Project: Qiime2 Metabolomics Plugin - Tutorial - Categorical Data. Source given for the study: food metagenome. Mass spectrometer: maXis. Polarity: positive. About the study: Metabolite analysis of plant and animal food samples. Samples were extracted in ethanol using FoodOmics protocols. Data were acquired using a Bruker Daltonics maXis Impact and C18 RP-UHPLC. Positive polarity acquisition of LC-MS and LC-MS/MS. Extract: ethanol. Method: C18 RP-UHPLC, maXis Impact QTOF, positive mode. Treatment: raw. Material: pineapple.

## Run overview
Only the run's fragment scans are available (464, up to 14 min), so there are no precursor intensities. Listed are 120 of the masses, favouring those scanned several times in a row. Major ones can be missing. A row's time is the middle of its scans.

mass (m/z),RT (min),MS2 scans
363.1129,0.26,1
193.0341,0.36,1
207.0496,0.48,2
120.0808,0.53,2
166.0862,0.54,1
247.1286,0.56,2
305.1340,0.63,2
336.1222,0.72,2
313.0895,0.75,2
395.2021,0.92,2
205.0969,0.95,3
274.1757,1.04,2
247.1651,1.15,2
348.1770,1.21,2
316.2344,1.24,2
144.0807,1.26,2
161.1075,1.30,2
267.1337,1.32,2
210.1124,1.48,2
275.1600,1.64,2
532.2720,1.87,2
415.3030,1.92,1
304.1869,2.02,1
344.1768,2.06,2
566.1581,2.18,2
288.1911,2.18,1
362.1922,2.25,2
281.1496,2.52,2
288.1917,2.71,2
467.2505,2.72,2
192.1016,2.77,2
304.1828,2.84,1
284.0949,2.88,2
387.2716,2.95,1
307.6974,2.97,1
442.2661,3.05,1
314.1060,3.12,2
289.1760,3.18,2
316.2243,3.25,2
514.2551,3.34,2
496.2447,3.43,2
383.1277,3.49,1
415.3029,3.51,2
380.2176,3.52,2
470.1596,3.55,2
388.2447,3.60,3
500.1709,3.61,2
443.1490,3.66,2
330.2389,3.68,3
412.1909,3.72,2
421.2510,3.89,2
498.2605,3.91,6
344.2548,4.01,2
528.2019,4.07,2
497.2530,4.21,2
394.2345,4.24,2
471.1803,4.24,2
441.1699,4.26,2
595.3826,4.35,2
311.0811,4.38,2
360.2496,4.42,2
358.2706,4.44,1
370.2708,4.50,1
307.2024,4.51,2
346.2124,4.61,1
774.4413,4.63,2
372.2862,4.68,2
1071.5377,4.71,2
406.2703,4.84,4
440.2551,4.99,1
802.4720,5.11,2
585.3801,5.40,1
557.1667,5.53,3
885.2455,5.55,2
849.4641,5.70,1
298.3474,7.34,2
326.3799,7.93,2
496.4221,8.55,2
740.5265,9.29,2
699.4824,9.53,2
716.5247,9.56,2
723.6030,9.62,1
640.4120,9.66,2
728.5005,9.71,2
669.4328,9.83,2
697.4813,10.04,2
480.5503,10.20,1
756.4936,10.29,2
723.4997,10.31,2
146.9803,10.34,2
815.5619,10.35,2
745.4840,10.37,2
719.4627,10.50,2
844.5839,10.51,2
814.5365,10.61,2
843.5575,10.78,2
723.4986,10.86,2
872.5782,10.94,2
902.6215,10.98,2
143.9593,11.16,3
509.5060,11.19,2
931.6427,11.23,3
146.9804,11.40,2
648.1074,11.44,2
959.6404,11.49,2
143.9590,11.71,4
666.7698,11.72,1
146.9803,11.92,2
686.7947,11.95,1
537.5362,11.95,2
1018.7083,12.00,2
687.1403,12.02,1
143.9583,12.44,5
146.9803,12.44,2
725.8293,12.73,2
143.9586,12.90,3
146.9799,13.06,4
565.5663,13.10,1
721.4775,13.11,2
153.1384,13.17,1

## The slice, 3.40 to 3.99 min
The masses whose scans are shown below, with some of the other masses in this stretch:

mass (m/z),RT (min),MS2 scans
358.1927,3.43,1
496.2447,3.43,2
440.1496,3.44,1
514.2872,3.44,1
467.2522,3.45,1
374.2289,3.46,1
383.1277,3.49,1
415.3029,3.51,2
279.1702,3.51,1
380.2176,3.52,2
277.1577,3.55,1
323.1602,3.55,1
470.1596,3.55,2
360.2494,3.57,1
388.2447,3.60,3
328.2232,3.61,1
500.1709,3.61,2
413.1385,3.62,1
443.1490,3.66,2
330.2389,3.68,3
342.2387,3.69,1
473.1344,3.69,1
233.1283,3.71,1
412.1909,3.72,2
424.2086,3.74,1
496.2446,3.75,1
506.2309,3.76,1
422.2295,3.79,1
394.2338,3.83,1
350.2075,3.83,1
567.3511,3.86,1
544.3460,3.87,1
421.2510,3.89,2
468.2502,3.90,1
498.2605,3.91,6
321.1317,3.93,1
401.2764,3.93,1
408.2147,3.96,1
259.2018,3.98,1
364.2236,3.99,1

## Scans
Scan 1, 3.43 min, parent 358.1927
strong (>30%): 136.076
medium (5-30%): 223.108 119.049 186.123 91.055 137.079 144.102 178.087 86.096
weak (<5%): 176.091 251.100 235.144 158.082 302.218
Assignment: By mass alone: 144.102 C7H14NO2+, 136.076 C8H10NO+, 86.096 C5H12N+. Often a marker: 136.076 (tyrosine immonium); isomers are possible. Formula: undetermined. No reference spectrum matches.

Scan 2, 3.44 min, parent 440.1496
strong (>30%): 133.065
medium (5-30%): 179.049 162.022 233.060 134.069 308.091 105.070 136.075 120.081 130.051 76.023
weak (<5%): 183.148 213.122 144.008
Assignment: Likely formula C19H25N3O7S ([M+H]+, ion C19H26N3O7S+). Class: Carboxylic acids and derivatives.
Structure candidates for C19H25N3O7S [M+H]+, most likely first: O=C(O)CNC(=O)C(CS)NC(=O)CCC(NCC=Cc1ccc(O)cc1)C(=O)O (in silico) 0.18 | NC(CCC(=O)NC(CSC(CC=O)c1ccccc1)C(=O)NCC(=O)O)C(=O)O 0.13 | NC(CCC(=O)NC(CSCC=Cc1ccc(O)cc1)C(=O)NCC(=O)O)C(=O)O 0.09 | other 0.60
Annotated peaks: 162.022 C5H8NO3S+ | 136.075 C8H10NO+ | 133.065 C9H9O+ | 130.051 C5H8NO3+ | 120.081 C8H10N+ | 105.070 C8H9+

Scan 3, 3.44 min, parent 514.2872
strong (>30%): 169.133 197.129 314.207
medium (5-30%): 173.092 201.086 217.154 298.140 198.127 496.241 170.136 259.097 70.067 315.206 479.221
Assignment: By mass alone: 169.133 C9H17N2O+. Formula candidates: C23H40N5O8+, score 0.09. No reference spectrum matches.

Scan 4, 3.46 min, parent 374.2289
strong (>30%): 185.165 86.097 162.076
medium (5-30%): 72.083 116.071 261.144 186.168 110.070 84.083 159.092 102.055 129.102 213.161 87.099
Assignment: Likely formula C17H31N3O6 ([M+H]+, ion C17H32N3O6+).
Annotated peaks: 261.144 C11H21N2O5+ (C6H11NO lost) | 185.165 C10H21N2O+ (C7H11NO5 lost) | 162.076 C6H12NO4+ | 159.092 C10H11N2+ | 129.102 C6H13N2O+ | 116.071 C5H10NO2+ | 110.070 C5H8N3+ | 102.055 C4H8NO2+ | 86.097 C5H12N+

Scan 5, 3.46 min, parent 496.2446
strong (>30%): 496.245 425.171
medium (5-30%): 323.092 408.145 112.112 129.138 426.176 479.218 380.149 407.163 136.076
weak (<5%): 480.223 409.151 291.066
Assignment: Likely formula C27H33N3O6 ([M+H]+, ion C27H34N3O6+).
Structure candidates for C27H33N3O6 [M+H]+, most likely first: COc1ccc2cc1Oc1cc(cc(OC)c1O)C=CC(=O)NCCCCNCCCNC(=O)C=C2 0.11 | COc1cc2cc(OC)c1C=CC(=O)NCCCCNCCCNC(=O)C=Cc1ccc(O)c(c1)O2 0.09 | COc1c2ccc(c1OC)Oc1cc(ccc1O)C=CC(=O)NCCCNCCCCNC(=O)C=C2 0.08 | other 0.72
Annotated peaks: 496.245 C27H34N3O6+ (precursor) | 479.218 C27H31N2O6+ (NH3 lost) | 425.171 C23H25N2O6+ (C4H9N lost) | 408.145 C23H22NO6+ (C4H12N2 lost) | 380.149 C22H22NO5+ (C5H12N2O lost) | 323.092 C19H15O5+ (C8H19N3O lost) | 291.066 C18H11O4+ | 136.076 C8H10NO+ | 129.138 C7H17N2+ | 112.112 C7H14N+

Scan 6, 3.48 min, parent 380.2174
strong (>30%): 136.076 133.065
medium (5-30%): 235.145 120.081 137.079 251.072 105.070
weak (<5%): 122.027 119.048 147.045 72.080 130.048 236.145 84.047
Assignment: Likely formula C19H29N3O5 ([M+H]+, ion C19H30N3O5+). This scan alone may not settle the call.
Structure candidates for C19H29N3O5 [M+H]+, most likely first: Phe-Ile-Thr, CCC(C)C(NC(=O)C(N)Cc1ccccc1)C(=O)NC(C(=O)O)C(C)O 0.06 | CC(C)C(NC(=O)C(N)Cc1ccccc1)C(=O)NC(C(=O)O)C(C)CO (in silico) 0.03 | Phe-Thr-Ile, CCC(C)C(NC(=O)C(NC(=O)C(N)Cc1ccccc1)C(C)O)C(=O)O 0.03 | other 0.88
Annotated peaks: 235.145 C13H19N2O2+ (C6H11NO3 lost) | 136.076 C8H10NO+ | 133.065 C9H9O+ | 120.081 C8H10N+ | 105.070 C8H9+

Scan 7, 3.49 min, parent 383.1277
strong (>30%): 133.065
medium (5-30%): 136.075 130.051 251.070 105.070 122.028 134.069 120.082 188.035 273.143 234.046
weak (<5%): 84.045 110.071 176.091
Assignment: Likely formula C17H22N2O6S ([M+H]+, ion C17H23N2O6S+). Class: Carboxylic acids and derivatives.
Structure candidates for C17H22N2O6S [M+H]+, most likely first: O=C(CCC(NCC=Cc1ccc(O)cc1)C(=O)O)NC(CS)C(=O)O (in silico) 0.19 | NC(CCC(=O)NC(CSCC=Cc1ccc(O)cc1)C(=O)O)C(=O)O 0.14 | other 0.67
Annotated peaks: 136.075 C8H10NO+ | 133.065 C9H9O+ | 130.051 C5H8NO3+ | 122.028 C3H8NO2S+ | 120.082 C8H10N+ | 105.070 C8H9+ | 84.045 C4H6NO+

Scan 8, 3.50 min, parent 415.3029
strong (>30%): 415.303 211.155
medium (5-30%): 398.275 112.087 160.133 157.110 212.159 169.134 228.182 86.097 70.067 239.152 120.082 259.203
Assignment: Formula candidates: C19H39N6O4+, score 0.67. If right, neutral C19H38N6O4, [M+H]+. If C19H39N6O4+: fragment formulas: 398.275 C19H36N5O4+, 259.203 C13H27N2O3+, 228.182 C10H22N5O+, 211.155 C10H19N4O+, 169.134 C9H17N2O+, 160.133 C8H18NO2+, 112.087 C5H10N3+, 86.097 C5H12N+. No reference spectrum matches.

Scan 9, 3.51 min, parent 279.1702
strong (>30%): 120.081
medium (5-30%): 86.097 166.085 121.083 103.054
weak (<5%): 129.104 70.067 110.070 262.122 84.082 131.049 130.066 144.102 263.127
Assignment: Tentative composition C15H23N2O3+. This spectrum alone may not be enough to confirm it.
Annotated peaks: 120.081 C8H10N+ (C7H13NO3 lost) | 103.054 C8H7+ (C7H16N2O3 lost) | 86.097 C5H12N+ (C10H11NO3 lost)

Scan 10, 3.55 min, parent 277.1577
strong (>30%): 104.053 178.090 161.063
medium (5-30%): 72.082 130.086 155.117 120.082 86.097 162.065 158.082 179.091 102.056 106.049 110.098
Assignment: Likely formula C12H24N2O3S ([M+H]+, ion C12H25N2O3S+).
Structure candidates for C12H24N2O3S [M+H]+, most likely first: CCOC(=O)C(CCSC)NC(=O)C(N)C(C)C 0.22 | other 0.78
Annotated peaks: 178.090 C7H16NO2S+ (C5H9NO lost) | 161.063 C7H13O2S+ (C5H12N2O lost) | 158.082 C7H12NO3+ (C5H13NS lost) | 155.117 C8H15N2O+ (C4H10O2S lost) | 130.086 C6H12NO2+ (C6H13NOS lost) | 104.053 C4H10NS+ (C8H15NO3 lost) | 86.097 C5H12N+ (C7H13NO3S lost)

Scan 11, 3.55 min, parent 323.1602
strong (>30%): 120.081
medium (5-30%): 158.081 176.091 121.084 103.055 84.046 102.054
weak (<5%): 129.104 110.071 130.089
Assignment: Losses from the precursor: C8H13NO5 to 120.081. By mass alone: 158.081 C7H12NO3+, 120.081 C8H10N+, 103.055 C8H7+. Often a marker: 120.081 (phenylalanine immonium); isomers are possible. Formula: undetermined. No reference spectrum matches.

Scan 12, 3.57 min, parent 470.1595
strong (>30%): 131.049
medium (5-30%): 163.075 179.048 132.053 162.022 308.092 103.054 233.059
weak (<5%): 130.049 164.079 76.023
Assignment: Likely formula C20H27N3O8S ([M+H]+, ion C20H28N3O8S+).
Structure candidates for C20H27N3O8S [M+H]+, most likely first: COc1cc(C=CCSCC(NC(=O)CCC(N)C(=O)O)C(=O)NCC(=O)O)ccc1O 0.23 | COc1cc(C=CCNC(CCC(=O)NC(CS)C(=O)NCC(=O)O)C(=O)O)ccc1O (in silico) 0.05 | other 0.72
Annotated peaks: 163.075 C10H11O2+ | 162.022 C5H8NO3S+ | 131.049 C9H7O+ | 103.054 C8H7+

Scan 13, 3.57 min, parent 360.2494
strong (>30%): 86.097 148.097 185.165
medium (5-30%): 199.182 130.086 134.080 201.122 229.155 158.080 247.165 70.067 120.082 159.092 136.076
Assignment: Likely formula C17H33N3O5 ([M+H]+, ion C17H34N3O5+).
Annotated peaks: 247.165 C11H23N2O4+ (C6H11NO lost) | 229.155 C11H21N2O3+ (C6H13NO2 lost) | 185.165 C10H21N2O+ (C7H13NO4 lost) | 159.092 C10H11N2+ | 158.080 C7H12NO3+ | 148.097 C6H14NO3+ | 136.076 C8H10NO+ | 130.086 C6H12NO2+ | 120.082 C8H10N+ | 86.097 C5H12N+

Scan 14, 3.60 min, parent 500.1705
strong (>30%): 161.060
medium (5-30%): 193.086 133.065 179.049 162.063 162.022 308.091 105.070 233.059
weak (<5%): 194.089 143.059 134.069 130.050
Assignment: Likely formula C21H29N3O9S ([M+H]+, ion C21H30N3O9S+). Class: Carboxylic acids and derivatives.
Structure candidates for C21H29N3O9S [M+H]+, most likely first: S-sinapylglutathione, COc1cc(C=CCSCC(NC(=O)CCC(N)C(=O)O)C(=O)NCC(=O)O)cc(OC)c1O 0.43 | sinapyl-glutathione, COc1cc(C=CCNC(CCC(=O)NC(CS)C(=O)NCC(=O)O)C(=O)O)cc(OC)c1O 0.06 | other 0.51
Annotated peaks: 193.086 C11H13O3+ | 162.022 C5H8NO3S+ | 161.060 C10H9O2+ | 133.065 C9H9O+ | 105.070 C8H9+

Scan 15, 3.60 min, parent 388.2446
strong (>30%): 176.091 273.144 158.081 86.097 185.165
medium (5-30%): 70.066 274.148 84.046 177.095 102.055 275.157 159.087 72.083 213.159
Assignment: Tentative composition C18H34N3O6+.
Annotated peaks: 273.144 C12H21N2O5+ (C6H13NO lost) | 185.165 C10H21N2O+ | 176.091 C7H14NO4+ | 158.081 C7H12NO3+ | 102.055 C4H8NO2+ | 86.097 C5H12N+

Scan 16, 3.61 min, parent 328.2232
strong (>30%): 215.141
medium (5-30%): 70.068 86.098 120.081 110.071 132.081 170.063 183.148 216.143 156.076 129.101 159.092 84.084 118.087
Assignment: By mass alone: 156.076 C6H10N3O2+, 132.081 C9H10N+, 120.081 C8H10N+, 118.087 C5H12NO2+, 110.071 C5H8N3+. Often a marker: 120.081 (phenylalanine immonium); isomers are possible. Formula: undetermined. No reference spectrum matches.

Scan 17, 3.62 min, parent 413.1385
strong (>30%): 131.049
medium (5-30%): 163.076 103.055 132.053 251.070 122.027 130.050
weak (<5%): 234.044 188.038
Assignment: C18H24N2O7S, [M+H]+, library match (level 2). SMILES COc1cc(C=CCNC(CCC(=O)NC(CS)C(=O)O)C(=O)O)ccc1O.
Annotated peaks: 234.044 C8H12NO5S+ (C10H13NO2 lost) | 188.038 C7H10NO3S+ | 163.076 C10H11O2+ | 131.049 C9H7O+ | 130.050 C5H8NO3+ | 122.027 C3H8NO2S+ | 103.055 C8H7+

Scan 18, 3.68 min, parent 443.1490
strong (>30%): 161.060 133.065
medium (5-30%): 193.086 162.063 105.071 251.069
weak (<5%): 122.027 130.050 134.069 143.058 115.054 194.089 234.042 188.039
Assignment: Likely formula C19H26N2O8S ([M+H]+, ion C19H27N2O8S+). Class: Carboxylic acids and derivatives.
Structure candidates for C19H26N2O8S [M+H]+, most likely first: N-gamma-glutamyl-S-sinapyl-cysteine, COc1cc(C=CCSCC(NC(=O)CCC(N)C(=O)O)C(=O)O)cc(OC)c1O 0.27 | other 0.73
Annotated peaks: 193.086 C11H13O3+ | 161.060 C10H9O2+ | 133.065 C9H9O+ | 122.027 C3H8NO2S+ | 105.071 C8H9+

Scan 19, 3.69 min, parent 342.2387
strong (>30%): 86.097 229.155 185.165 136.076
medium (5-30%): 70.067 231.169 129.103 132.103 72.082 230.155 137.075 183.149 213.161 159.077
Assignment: Likely formula C17H31N3O4 ([M+H]+, ion C17H32N3O4+). Class: Carboxylic acids and derivatives.
Annotated peaks: 230.155 C15H20NO+ | 229.155 C11H21N2O3+ (C6H11NO lost) | 185.165 C10H21N2O+ (C7H11NO3 lost) | 183.149 C10H19N2O+ (C7H13NO3 lost) | 159.077 C6H11N2O3+ (C11H21NO lost) | 136.076 C8H10NO+ | 132.103 C6H14NO2+ | 129.103 C6H13N2O+ | 86.097 C5H12N+ | 72.082 C4H10N+

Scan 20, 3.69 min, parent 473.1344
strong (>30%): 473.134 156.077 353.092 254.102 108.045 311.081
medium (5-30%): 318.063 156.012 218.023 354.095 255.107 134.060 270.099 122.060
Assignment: Likely formula C18H24N4O9S ([M+H]+, ion C18H25N4O9S+). Class: Benzene and substituted derivatives.
Structure candidates for C18H24N4O9S [M+H]+, most likely first: COc1cc(NS(=O)(=O)c2ccc(NC3OC(CO)C(O)C(O)C3O)cc2)nc(OC)n1 (in silico) 0.18 | other 0.82
Annotated peaks: 473.134 C18H25N4O9S+ (precursor) | 353.092 C14H17N4O5S+ (C4H8O4 lost) | 318.063 C10H14N4O6S+• | 311.081 C12H15N4O4S+ (C6H10O5 lost) | 254.102 C12H16NO5+ | 156.077 C6H10N3O2+ | 156.012 C6H6NO2S+ | 134.060 C8H8NO+ | 122.060 C7H8NO+ | 108.045 C6H6NO+

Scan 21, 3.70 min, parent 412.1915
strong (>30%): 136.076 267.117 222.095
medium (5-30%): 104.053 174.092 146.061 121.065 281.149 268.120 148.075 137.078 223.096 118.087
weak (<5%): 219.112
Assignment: [M+H]+ of C19H29N3O5S; probably Met-Tyr-Val, CSCCC(N)C(=O)NC(Cc1ccc(O)cc1)C(=O)NC(C(=O)O)C(C)C or a near isomer.
Annotated peaks: 281.149 C14H21N2O4+ (C5H9NOS lost) | 267.117 C13H19N2O2S+ (C6H11NO3 lost) | 222.095 C12H16NOS+ (C7H14N2O4 lost) | 174.092 C11H12NO+ | 148.075 C9H10NO+ | 146.061 C9H8NO+ | 136.076 C8H10NO+ | 121.065 C8H9O+ | 118.087 C5H12NO2+ | 104.053 C4H10NS+

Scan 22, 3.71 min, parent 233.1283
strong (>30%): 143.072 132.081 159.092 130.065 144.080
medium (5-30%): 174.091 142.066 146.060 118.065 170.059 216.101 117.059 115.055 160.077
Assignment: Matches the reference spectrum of Tryptophan ethyl ester. Formula C13H16N2O2, ion [M+H]+, structure CCOC(=O)C(N)Cc1c[nH]c2ccccc12. Stereochemistry is not determined.
Annotated peaks: 216.101 C13H14NO2+ (NH3 lost) | 174.091 C11H12NO+ (C2H5NO lost) | 159.092 C10H11N2+ tryptophan immonium | 146.060 C9H8NO+ (C4H9NO lost) | 144.080 C10H10N+ (C3H7NO2 lost) | 143.072 C10H9N+• | 142.066 C10H8N+ (C3H9NO2 lost) | 132.081 C9H10N+ (C4H7NO2 lost) | 130.065 C9H8N+ indolylmethyl (quinolinium) | 118.065 C8H8N+ (C5H9NO2 lost) | 115.055 C9H7+ (C4H10N2O2 lost)

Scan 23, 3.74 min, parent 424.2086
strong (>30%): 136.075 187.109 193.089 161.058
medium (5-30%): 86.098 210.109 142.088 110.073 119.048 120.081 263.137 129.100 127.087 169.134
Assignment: By mass alone: 169.134 C9H17N2O+, 136.075 C8H10NO+, 127.087 C6H11N2O+, 120.081 C8H10N+. Often a marker: 136.075 (tyrosine immonium); isomers are possible. Formula: undetermined. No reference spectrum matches.

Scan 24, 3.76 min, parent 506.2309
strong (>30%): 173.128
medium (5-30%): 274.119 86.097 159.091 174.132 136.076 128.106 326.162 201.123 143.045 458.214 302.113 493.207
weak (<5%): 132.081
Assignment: By mass alone: 173.128 C8H17N2O2+, 143.045 C5H7N2O3+, 136.076 C8H10NO+. Formula: undetermined. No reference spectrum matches.

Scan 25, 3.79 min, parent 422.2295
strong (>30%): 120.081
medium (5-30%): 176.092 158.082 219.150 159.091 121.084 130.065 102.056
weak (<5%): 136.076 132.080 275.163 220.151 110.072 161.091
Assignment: Losses from the precursor: C8H13NO5 to 219.150. By mass alone: 158.082 C7H12NO3+, 130.065 C9H8N+, 120.081 C8H10N+. Often a marker: 120.081 (phenylalanine immonium); isomers are possible. Formula: undetermined. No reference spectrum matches.

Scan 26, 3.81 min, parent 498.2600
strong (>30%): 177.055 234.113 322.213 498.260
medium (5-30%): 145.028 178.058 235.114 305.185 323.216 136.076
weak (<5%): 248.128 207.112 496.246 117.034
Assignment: Level 2: Di-feruloyl-spermidine | C27H35N3O6 | [M+H]+ | c1cc(C=CC(=O)NCCCNCCCCNC(=O)C=Cc2ccc(O)c(OC)c2)cc(OC)c1O. Belongs to Benzenoids > Phenols.
Annotated peaks: 498.260 C27H36N3O6+ (precursor) | 322.213 C17H28N3O3+ (C10H8O3 lost) | 305.185 C17H25N2O3+ (C10H11NO3 lost) | 234.113 C13H16NO3+ | 177.055 C10H9O3+ feruloyl acylium | 145.028 C9H5O2+

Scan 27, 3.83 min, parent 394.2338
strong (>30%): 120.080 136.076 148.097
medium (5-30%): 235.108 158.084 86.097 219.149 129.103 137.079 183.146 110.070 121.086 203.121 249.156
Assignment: Likely formula C20H31N3O5 ([M+H]+, ion C20H32N3O5+).
Annotated peaks: 235.108 C12H15N2O3+ (C8H17NO2 lost) | 219.149 C13H19N2O+ (C7H13NO4 lost) | 158.084 C10H10N2+• | 148.097 C6H14NO3+ | 136.076 C8H10NO+ | 129.103 C6H13N2O+ | 120.080 C8H10N+ | 86.097 C5H12N+

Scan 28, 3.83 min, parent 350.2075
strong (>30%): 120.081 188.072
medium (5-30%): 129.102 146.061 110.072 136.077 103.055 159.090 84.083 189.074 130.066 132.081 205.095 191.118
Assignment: Tentatively Ala-Phe-Leu, CC(C)CC(NC(=O)C(Cc1ccccc1)NC(=O)C(C)N)C(=O)O or a related isomer (C18H27N3O4, [M+H]+).
Annotated peaks: 191.118 C11H15N2O+ (C7H13NO3 lost) | 146.061 C9H8NO+ | 136.077 C8H10NO+ | 132.081 C9H10N+ | 130.066 C9H8N+ | 129.102 C6H13N2O+ | 120.081 C8H10N+ | 103.055 C8H7+

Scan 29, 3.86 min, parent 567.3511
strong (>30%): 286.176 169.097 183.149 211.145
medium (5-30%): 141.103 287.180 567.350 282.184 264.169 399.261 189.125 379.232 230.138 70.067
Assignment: By mass alone: 141.103 C7H13N2O+. Formula: undetermined. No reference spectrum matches.

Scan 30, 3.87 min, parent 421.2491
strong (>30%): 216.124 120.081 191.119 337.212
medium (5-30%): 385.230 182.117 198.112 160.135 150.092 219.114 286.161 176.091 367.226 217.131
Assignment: By mass alone: 150.092 C9H12NO+, 120.081 C8H10N+. Often a marker: 120.081 (phenylalanine immonium); isomers are possible. Formula: undetermined. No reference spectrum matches.

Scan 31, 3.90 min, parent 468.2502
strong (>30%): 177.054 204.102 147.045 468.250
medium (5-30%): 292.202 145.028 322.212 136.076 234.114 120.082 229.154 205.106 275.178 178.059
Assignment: Tentatively COc1cc(C=CC(=O)NCCCCN(CCCN)C(=O)C=Cc2ccc(O)cc2)ccc1O or a related isomer (C26H33N3O5, [M+H]+). Class: Cinnamic acids and derivatives.
Structure candidates for C26H33N3O5 [M+H]+, most likely first: COc1cc(C=CC(=O)NCCCCN(CCCN)C(=O)C=Cc2ccc(O)cc2)ccc1O 0.12 | COc1cc(C=CC(=O)NCCCCNCCCNC(=O)C=Cc2ccc(O)cc2)ccc1O 0.11 | COc1cc(C=CC(=O)N(CCCCN)CCCNC(=O)C=Cc2ccc(O)cc2)ccc1O 0.10 | COc1cc(C=CC(=O)NCCCNCCCCNC(=O)C=Cc2ccc(O)cc2)ccc1O 0.05 | other 0.62
Annotated peaks: 468.250 C26H34N3O5+ (precursor) | 322.212 C17H28N3O3+ (C9H6O2 lost) | 292.202 C16H26N3O2+ (C10H8O3 lost) | 234.114 C13H16NO3+ | 229.154 C11H21N2O3+ | 204.102 C12H14NO2+ | 177.054 C10H9O3+ | 147.045 C9H7O2+ | 145.028 C9H5O2+ | 136.076 C8H10NO+ | 120.082 C8H10N+

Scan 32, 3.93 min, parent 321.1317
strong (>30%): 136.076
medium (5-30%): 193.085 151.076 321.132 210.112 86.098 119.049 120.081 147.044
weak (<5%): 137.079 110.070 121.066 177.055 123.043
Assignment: By mass alone: 151.076 C9H11O2+, 136.076 C8H10NO+, 120.081 C8H10N+. Often a marker: 136.076 (tyrosine immonium); isomers are possible. Formula: undetermined. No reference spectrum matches.

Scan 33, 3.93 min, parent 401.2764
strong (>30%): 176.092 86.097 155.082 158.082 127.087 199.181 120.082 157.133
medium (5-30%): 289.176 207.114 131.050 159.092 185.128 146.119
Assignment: By mass alone: 159.092 C10H11N2+, 158.082 C7H12NO3+, 155.082 C7H11N2O2+, 127.087 C6H11N2O+. Often a marker: 159.092 (tryptophan immonium); isomers are possible. Formula: undetermined. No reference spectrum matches.

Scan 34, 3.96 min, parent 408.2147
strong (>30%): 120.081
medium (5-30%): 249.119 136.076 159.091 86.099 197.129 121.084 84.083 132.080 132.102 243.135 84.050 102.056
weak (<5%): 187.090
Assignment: Tentatively Phe-Ile-Glu, CCC(C)C(NC(=O)C(N)Cc1ccccc1)C(=O)NC(CCC(=O)O)C(=O)O or a related isomer (C20H29N3O6, [M+H]+).
Annotated peaks: 243.135 C11H19N2O4+ (C9H11NO2 lost) | 197.129 C10H17N2O2+ | 136.076 C8H10NO+ | 132.102 C6H14NO2+ | 132.080 C9H10N+ | 120.081 C8H10N+ | 102.056 C4H8NO2+

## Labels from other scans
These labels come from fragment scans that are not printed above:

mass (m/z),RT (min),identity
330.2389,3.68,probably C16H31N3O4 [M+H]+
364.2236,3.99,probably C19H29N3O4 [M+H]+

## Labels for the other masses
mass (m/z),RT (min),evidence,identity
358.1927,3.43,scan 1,unassigned
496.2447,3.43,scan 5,probably C27H33N3O6 [M+H]+
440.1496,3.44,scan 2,probably C19H25N3O7S [M+H]+
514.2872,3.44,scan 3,unassigned
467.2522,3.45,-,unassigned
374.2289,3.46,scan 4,probably C17H31N3O6 [M+H]+
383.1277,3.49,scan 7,probably C17H22N2O6S [M+H]+
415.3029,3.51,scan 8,unassigned
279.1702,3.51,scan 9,tentatively C15H23N2O3+
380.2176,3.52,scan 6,probably C19H29N3O5 [M+H]+
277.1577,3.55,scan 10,probably C12H24N2O3S [M+H]+
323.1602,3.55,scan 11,unassigned
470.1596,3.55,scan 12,probably C20H27N3O8S [M+H]+
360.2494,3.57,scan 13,probably C17H33N3O5 [M+H]+
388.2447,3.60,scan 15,tentatively C18H34N3O6+
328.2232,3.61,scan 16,unassigned
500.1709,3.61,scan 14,probably C21H29N3O9S [M+H]+
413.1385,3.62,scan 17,"putatively COc1cc(C=CCNC(CCC(=O)NC(CS)C(=O)O)C(=O)O)ccc1O, C18H24N2O7S [M+H]+"
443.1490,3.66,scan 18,probably C19H26N2O8S [M+H]+
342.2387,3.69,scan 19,probably C17H31N3O4 [M+H]+
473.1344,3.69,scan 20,probably C18H24N4O9S [M+H]+
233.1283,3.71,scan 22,"putatively Tryptophan ethyl ester, C13H16N2O2 [M+H]+"
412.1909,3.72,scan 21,"likely Met-Tyr-Val or an isomer, C19H29N3O5S [M+H]+"
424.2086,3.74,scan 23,unassigned
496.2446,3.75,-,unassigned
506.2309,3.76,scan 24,unassigned
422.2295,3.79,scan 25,unassigned
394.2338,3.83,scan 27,probably C20H31N3O5 [M+H]+
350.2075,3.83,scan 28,"tentatively Ala-Phe-Leu or an isomer, C18H27N3O4 [M+H]+"
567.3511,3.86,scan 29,unassigned
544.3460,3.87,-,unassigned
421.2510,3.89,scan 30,unassigned
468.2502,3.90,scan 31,"tentatively COc1cc(C=CC(=O)NCCCCN(CCCN)C(=O)C=Cc2ccc(O)cc2)ccc1O or an isomer, C26H33N3O5 [M+H]+"
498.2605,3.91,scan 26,"putatively Di-feruloyl-spermidine, C27H35N3O6 [M+H]+"
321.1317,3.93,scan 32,unassigned
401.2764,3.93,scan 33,unassigned
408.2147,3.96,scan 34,"tentatively Phe-Ile-Glu or an isomer, C20H29N3O6 [M+H]+"
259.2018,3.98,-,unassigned